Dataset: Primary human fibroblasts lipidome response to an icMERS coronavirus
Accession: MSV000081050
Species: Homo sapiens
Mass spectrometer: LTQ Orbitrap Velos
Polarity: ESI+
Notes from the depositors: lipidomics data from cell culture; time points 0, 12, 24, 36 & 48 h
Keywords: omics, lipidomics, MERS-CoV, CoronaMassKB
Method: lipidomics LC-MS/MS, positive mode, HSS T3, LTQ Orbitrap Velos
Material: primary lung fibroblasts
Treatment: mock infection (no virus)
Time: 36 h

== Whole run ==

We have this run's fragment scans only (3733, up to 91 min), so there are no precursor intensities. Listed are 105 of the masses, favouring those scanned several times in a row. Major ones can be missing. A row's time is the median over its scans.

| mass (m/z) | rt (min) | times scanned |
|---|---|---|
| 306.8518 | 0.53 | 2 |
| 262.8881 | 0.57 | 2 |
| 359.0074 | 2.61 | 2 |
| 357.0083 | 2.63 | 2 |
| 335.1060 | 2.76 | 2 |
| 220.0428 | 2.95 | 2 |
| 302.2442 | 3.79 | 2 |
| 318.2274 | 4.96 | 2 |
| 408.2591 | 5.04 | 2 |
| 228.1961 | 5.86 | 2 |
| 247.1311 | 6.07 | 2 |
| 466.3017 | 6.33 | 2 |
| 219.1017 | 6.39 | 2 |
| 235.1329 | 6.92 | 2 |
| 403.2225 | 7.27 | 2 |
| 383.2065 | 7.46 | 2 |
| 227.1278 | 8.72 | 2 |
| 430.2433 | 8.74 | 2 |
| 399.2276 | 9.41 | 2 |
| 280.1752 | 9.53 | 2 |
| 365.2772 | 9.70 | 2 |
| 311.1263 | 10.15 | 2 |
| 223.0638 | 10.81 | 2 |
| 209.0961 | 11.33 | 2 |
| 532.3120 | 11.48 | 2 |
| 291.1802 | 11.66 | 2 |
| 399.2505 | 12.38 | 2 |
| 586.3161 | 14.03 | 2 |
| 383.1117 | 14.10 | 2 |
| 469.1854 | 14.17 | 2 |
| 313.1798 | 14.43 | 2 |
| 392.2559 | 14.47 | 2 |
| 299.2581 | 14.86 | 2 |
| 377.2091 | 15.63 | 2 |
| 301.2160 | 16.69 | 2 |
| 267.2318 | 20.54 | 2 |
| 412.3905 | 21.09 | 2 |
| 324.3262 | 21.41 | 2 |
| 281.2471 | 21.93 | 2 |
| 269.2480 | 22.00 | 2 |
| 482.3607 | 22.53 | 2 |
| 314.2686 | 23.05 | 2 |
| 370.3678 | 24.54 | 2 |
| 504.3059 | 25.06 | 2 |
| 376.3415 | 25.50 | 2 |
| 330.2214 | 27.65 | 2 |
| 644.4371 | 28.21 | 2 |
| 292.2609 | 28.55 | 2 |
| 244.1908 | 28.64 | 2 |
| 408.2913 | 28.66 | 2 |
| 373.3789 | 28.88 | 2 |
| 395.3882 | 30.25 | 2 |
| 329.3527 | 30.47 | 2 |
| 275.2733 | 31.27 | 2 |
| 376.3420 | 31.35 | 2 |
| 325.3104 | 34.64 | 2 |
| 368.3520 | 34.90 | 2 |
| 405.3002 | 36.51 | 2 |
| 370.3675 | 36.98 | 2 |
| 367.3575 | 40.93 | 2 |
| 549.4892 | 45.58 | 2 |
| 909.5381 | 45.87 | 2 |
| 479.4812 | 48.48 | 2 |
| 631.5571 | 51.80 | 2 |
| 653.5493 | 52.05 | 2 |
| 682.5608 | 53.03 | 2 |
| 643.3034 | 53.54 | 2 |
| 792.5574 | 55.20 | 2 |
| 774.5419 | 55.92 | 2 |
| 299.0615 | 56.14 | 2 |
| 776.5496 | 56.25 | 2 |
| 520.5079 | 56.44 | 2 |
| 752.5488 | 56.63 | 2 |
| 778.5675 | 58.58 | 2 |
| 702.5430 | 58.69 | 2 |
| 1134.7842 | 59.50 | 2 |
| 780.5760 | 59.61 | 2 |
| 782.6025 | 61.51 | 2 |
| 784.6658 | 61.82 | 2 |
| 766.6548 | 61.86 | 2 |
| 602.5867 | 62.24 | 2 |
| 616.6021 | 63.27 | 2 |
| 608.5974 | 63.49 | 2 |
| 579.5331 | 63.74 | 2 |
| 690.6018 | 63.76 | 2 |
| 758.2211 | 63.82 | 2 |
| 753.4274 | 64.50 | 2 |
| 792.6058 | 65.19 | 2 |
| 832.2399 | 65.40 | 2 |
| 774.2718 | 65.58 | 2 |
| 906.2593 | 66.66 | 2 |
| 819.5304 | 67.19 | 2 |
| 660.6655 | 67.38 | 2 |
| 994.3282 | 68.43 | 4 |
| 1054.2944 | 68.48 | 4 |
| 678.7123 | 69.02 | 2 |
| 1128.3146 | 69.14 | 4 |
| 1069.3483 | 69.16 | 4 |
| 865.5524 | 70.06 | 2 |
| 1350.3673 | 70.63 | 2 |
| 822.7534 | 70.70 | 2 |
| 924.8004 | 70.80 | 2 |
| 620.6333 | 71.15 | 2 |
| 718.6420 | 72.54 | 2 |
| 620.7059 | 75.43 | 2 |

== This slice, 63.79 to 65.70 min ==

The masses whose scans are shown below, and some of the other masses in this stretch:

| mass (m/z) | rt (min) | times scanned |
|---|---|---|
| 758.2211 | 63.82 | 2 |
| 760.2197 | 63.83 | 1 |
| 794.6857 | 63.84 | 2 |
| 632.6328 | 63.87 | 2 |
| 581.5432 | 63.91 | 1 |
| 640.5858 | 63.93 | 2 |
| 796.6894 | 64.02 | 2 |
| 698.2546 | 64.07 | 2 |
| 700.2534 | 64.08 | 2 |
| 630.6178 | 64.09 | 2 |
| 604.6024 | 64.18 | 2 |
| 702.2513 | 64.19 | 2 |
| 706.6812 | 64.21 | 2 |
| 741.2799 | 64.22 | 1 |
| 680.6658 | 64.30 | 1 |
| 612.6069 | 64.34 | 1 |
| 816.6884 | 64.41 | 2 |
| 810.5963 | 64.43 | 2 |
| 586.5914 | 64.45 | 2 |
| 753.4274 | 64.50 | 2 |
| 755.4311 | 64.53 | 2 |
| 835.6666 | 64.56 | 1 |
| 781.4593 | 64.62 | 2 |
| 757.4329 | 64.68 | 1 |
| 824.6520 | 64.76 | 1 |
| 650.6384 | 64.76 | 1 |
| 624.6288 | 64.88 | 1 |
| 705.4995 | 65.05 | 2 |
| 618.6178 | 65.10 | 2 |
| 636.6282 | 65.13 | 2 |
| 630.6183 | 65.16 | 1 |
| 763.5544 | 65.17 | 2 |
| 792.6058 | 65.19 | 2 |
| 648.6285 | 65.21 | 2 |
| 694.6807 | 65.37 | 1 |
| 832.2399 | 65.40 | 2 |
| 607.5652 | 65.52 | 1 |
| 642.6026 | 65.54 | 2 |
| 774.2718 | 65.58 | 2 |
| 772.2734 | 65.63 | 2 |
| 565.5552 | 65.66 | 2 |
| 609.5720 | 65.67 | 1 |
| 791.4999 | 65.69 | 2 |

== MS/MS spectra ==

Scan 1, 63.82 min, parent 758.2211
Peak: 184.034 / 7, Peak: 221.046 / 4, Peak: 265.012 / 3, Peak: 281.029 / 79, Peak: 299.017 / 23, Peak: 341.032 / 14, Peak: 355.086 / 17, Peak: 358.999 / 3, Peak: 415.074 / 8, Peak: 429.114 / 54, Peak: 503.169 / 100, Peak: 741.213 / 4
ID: Likely siloxane background ion. A better scan would help confirm this. (p = 0.93)

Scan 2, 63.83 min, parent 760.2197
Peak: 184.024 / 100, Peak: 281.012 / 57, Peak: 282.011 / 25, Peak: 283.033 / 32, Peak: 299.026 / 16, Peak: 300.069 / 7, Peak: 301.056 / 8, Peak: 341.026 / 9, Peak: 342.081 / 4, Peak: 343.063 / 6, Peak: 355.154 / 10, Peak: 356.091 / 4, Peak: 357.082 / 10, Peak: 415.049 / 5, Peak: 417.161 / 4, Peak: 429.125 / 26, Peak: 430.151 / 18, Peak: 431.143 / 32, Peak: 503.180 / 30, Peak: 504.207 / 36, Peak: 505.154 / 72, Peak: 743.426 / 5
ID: Likely siloxane background ion. A better scan would help confirm this. (p = 0.93)

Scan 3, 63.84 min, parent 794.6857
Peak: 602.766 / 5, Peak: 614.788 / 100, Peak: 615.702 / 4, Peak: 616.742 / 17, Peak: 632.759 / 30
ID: Ion formula C48H92NO7+; adduct and structure open. A better scan would help confirm this. Much of the strong signal is not assigned to this ion.

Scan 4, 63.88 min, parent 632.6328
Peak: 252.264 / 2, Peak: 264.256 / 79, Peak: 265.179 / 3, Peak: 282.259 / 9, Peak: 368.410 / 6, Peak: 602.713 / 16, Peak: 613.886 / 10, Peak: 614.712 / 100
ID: Ion formula C42H82NO2+; adduct and structure open. A better scan would help confirm this. Much of the strong signal is not assigned to this ion.

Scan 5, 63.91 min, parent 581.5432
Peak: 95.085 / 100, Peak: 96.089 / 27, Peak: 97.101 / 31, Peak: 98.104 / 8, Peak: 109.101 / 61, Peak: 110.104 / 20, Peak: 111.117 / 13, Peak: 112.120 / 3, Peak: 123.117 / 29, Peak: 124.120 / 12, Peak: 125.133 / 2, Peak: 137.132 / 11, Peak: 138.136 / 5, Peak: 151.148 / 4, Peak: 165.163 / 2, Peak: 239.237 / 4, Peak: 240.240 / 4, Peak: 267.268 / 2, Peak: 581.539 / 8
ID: By mass alone: 137.132 C10H17+, 123.117 C9H15+, 111.117 C8H15+, 109.101 C8H13+, 97.101 C7H13+, 95.085 C7H11+.

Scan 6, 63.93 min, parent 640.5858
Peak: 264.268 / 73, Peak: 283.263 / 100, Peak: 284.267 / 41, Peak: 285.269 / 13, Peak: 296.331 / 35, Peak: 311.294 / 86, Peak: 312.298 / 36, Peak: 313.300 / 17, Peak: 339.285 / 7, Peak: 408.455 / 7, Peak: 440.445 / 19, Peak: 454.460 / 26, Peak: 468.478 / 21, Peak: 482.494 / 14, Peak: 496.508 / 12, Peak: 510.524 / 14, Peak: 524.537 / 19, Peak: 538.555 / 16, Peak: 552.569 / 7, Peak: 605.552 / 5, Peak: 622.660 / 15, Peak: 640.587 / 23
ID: Ion formula C39H78NO5+; adduct and structure open. (p = 0.99).
Peaks: 264.268: C18H34N+; 283.263: C18H35O2+; 296.331: C20H42N+; 311.294: C20H39O2+; 408.455: C28H58N+; 440.445: C28H58NO2+; 454.460: C29H60NO2+; 468.478: C30H62NO2+; 482.494: C31H64NO2+; 496.508: C32H66NO2+; 510.524: C33H68NO2+; 538.555: C35H72NO2+; 605.552: C39H73O4+ loss of H2O + NH3; 640.587: C39H78NO5+ (precursor)

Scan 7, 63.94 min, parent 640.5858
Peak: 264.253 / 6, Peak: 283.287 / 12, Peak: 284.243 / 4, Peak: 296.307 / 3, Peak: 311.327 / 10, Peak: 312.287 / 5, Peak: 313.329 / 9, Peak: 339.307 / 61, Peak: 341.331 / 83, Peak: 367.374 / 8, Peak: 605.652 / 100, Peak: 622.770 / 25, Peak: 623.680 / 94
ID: Ion formula probably C39H78NO5+. A better scan would help confirm this. Much of the strong signal is not assigned to this ion.

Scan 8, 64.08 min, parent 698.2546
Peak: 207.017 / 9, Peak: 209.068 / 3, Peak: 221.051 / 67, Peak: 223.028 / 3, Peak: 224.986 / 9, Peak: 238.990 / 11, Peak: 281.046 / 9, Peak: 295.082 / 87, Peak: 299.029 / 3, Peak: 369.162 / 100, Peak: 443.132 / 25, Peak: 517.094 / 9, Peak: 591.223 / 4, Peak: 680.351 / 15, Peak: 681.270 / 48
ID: Likely siloxane background ion. A better scan would help confirm this. (p = 0.93)

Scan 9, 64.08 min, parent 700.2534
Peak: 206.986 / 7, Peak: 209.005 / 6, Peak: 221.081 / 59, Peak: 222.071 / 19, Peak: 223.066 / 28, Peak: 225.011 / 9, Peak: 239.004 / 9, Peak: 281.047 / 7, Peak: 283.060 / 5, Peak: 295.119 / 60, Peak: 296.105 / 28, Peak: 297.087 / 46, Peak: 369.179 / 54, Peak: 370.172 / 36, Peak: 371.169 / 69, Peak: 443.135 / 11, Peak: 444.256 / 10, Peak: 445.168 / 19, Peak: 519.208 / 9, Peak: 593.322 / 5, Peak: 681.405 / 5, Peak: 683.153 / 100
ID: Likely siloxane background ion. A better scan would help confirm this. (p = 0.93)

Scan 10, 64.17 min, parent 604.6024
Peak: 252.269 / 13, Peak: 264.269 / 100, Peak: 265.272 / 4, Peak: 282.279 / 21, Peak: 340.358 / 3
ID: ceramide; Cer 18:1;O2/22:0; C40H79NO3; [M+H-H2O]+.
Peaks: 252.269: C17H34N+; 264.269: C18H34N+; 282.279: C18H36NO+

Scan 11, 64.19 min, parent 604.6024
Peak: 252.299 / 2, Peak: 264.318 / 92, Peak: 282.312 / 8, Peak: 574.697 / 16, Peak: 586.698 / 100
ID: Ion formula C40H78NO2+; adduct and structure open. A better scan would help confirm this. Much of the strong signal is not assigned to this ion.

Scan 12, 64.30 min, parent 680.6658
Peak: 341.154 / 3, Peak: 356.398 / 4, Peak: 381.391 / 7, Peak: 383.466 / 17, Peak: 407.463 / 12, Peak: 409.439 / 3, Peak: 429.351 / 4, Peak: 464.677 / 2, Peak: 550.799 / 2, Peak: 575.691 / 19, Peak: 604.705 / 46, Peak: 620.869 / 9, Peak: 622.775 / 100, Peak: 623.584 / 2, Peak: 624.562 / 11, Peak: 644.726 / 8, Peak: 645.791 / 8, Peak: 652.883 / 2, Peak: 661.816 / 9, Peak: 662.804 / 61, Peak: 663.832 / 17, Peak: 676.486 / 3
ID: Likely inorganic or metal-containing ion. (p = 0.65)

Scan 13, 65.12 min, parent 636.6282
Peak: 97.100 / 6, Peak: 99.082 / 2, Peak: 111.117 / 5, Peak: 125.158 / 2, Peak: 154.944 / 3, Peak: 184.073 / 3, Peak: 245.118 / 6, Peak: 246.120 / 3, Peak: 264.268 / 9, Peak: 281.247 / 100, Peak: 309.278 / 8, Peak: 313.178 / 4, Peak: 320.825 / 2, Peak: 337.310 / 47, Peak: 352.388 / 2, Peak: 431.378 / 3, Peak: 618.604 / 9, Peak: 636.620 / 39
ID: Ion formula C41H82NO3+; adduct and structure open. (p = 0.94).
Peaks: 97.100: C7H13+; 111.117: C8H15+; 264.268: C18H34N+; 281.247: C18H33O2+; 309.278: C20H37O2+; 337.310: C22H41O2+

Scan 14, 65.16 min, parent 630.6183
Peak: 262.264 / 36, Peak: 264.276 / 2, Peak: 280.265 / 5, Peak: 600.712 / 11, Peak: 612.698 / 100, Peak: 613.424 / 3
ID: Ion formula C42H80NO2+; adduct and structure open. A better scan would help confirm this. Much of the strong signal is not assigned to this ion.

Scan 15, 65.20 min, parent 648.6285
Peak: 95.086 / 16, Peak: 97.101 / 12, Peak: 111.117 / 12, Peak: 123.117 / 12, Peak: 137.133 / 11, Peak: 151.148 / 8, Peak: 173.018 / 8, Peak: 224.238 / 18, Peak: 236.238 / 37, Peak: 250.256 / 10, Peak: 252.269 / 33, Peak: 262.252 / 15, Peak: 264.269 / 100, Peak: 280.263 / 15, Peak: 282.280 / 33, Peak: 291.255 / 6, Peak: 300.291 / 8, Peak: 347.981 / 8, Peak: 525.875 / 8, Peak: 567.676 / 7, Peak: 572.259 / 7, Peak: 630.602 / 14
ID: [M+H]+ of Cer 42:2;O2, C42H81NO3 (rule-based lipid annotation).
Peaks: 95.086: C7H11+; 97.101: C7H13+; 111.117: C8H15+; 123.117: C9H15+; 137.133: C10H17+; 151.148: C11H19+; 224.238: C15H30N+; 236.238: C16H30N+; 252.269: C17H34N+; 262.252: C18H32N+; 264.269: C18H34N+; 280.263: C18H34NO+; 282.280: C18H36NO+

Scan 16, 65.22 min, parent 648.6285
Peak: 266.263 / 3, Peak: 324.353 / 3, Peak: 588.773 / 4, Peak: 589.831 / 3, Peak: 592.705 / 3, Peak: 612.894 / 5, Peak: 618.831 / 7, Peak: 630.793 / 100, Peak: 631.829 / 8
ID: Ion formula C42H82NO3+; adduct and structure open. A better scan would help confirm this. Much of the strong signal is not assigned to this ion.

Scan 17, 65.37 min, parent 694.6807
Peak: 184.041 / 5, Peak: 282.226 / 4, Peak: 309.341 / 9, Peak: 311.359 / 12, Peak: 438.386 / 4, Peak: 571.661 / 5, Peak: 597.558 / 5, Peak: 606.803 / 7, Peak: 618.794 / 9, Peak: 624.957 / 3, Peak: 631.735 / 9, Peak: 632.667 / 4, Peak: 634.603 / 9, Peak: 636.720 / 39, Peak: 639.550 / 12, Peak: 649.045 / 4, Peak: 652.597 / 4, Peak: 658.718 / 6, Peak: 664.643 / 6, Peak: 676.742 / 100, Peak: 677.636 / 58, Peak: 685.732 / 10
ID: Likely inorganic or metal-containing ion. (p = 0.65)

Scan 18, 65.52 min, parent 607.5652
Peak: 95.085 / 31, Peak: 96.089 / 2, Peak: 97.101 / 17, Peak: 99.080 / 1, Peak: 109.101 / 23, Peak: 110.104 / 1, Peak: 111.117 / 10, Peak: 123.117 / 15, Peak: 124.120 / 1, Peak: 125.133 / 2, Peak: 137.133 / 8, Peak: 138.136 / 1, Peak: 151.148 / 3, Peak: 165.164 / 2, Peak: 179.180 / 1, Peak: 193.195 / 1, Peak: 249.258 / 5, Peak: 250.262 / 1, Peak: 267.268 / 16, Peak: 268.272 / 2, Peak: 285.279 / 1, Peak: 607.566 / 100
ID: Ion formula C39H75O4+; adduct and structure open. (p = 1.00). Likely class: Glycerolipids.
Peaks: 95.085: C7H11+; 97.101: C7H13+; 109.101: C8H13+; 111.117: C8H15+; 123.117: C9H15+; 125.133: C9H17+; 137.133: C10H17+; 151.148: C11H19+; 165.164: C12H21+; 249.258: C18H33+; 267.268: C18H35O+; 607.566: C39H75O4+ (precursor)

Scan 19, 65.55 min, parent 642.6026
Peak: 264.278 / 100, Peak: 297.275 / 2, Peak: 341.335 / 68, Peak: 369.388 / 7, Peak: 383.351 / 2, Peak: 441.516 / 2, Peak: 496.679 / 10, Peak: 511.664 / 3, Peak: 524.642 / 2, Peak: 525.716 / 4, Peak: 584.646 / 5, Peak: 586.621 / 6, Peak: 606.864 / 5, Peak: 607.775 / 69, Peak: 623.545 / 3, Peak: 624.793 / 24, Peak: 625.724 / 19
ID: Ion formula probably C39H80NO5+. Much of the strong signal is not assigned to this ion.

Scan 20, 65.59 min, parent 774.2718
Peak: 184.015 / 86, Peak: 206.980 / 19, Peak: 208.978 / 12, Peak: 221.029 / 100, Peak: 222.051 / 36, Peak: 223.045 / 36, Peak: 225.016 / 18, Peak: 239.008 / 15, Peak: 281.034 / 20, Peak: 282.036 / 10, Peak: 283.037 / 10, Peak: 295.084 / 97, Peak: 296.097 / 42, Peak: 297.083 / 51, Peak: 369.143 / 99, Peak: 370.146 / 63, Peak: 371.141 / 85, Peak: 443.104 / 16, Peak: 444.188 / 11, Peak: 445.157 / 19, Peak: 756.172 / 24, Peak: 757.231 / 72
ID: Likely siloxane background ion. A better scan would help confirm this. (p = 0.93)

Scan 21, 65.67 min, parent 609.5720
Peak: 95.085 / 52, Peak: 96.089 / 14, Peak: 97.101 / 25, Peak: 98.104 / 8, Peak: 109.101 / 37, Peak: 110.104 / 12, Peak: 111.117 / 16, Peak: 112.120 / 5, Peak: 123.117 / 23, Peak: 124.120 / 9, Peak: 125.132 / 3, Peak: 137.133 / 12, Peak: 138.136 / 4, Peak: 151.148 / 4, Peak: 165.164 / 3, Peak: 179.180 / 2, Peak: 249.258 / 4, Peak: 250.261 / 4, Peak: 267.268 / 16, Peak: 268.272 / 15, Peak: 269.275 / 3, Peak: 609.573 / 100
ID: By mass alone: 151.148 C11H19+, 137.133 C10H17+, 125.132 C9H17+, 123.117 C9H15+, 111.117 C8H15+, 109.101 C8H13+, 97.101 C7H13+, 95.085 C7H11+. Tentative formulas, best first: C41H73N2O+, score 0.12.

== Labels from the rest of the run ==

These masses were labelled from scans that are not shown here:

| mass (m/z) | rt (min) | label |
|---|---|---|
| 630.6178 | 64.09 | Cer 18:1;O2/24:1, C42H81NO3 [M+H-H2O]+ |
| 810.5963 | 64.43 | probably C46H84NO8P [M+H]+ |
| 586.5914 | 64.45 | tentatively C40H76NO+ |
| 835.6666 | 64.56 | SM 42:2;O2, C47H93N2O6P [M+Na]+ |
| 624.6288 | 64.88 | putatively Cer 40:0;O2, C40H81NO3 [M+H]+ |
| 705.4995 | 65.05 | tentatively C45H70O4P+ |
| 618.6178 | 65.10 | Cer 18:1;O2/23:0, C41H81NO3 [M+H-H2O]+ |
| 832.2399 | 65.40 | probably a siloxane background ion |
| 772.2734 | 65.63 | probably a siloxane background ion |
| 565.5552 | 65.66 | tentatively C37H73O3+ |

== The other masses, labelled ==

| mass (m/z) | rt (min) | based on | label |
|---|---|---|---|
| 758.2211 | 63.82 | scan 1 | probably a siloxane background ion |
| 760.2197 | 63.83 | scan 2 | probably a siloxane background ion |
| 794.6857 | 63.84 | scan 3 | probably C48H92NO7+ (the spectrum may be mixed) |
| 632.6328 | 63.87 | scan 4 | probably C42H82NO2+ (the spectrum may be mixed) |
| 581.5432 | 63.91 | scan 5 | no label |
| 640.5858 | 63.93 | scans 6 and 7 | C39H78NO5+ |
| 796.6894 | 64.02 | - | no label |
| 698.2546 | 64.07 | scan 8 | probably a siloxane background ion |
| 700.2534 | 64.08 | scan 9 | probably a siloxane background ion |
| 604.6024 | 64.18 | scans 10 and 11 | Cer 18:1;O2/22:0, C40H79NO3 [M+H-H2O]+ |
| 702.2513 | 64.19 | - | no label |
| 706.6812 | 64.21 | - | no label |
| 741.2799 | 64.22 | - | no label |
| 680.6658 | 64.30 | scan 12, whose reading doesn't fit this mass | no label |
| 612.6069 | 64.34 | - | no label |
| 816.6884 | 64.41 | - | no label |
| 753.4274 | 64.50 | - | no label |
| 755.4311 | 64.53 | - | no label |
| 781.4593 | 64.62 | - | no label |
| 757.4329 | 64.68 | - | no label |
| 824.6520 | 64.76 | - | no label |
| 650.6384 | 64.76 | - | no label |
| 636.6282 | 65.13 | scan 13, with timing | probably [M+H]+ of the molecule that gives 618.6178 (Cer 18:1;O2/23:0) |
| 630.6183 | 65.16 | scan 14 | probably C42H80NO2+ (the spectrum may be mixed) |
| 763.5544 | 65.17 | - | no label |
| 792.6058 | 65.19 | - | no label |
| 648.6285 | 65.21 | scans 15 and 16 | Cer 42:2;O2, C42H81NO3 [M+H]+ |
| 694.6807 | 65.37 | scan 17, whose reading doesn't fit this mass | no label |
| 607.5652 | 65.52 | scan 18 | C39H75O4+ |
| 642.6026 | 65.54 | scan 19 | tentatively C39H80NO5+ (the spectrum may be mixed) |
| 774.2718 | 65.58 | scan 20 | probably a siloxane background ion |
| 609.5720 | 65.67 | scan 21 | no label |
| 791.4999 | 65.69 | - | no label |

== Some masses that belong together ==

- At 65.10 min, 2 masses probably come from one molecule, Cer 18:1;O2/23:0 (C41H81NO3): 618.6178 [M+H-H2O]+ and 636.6282 [M+H]+.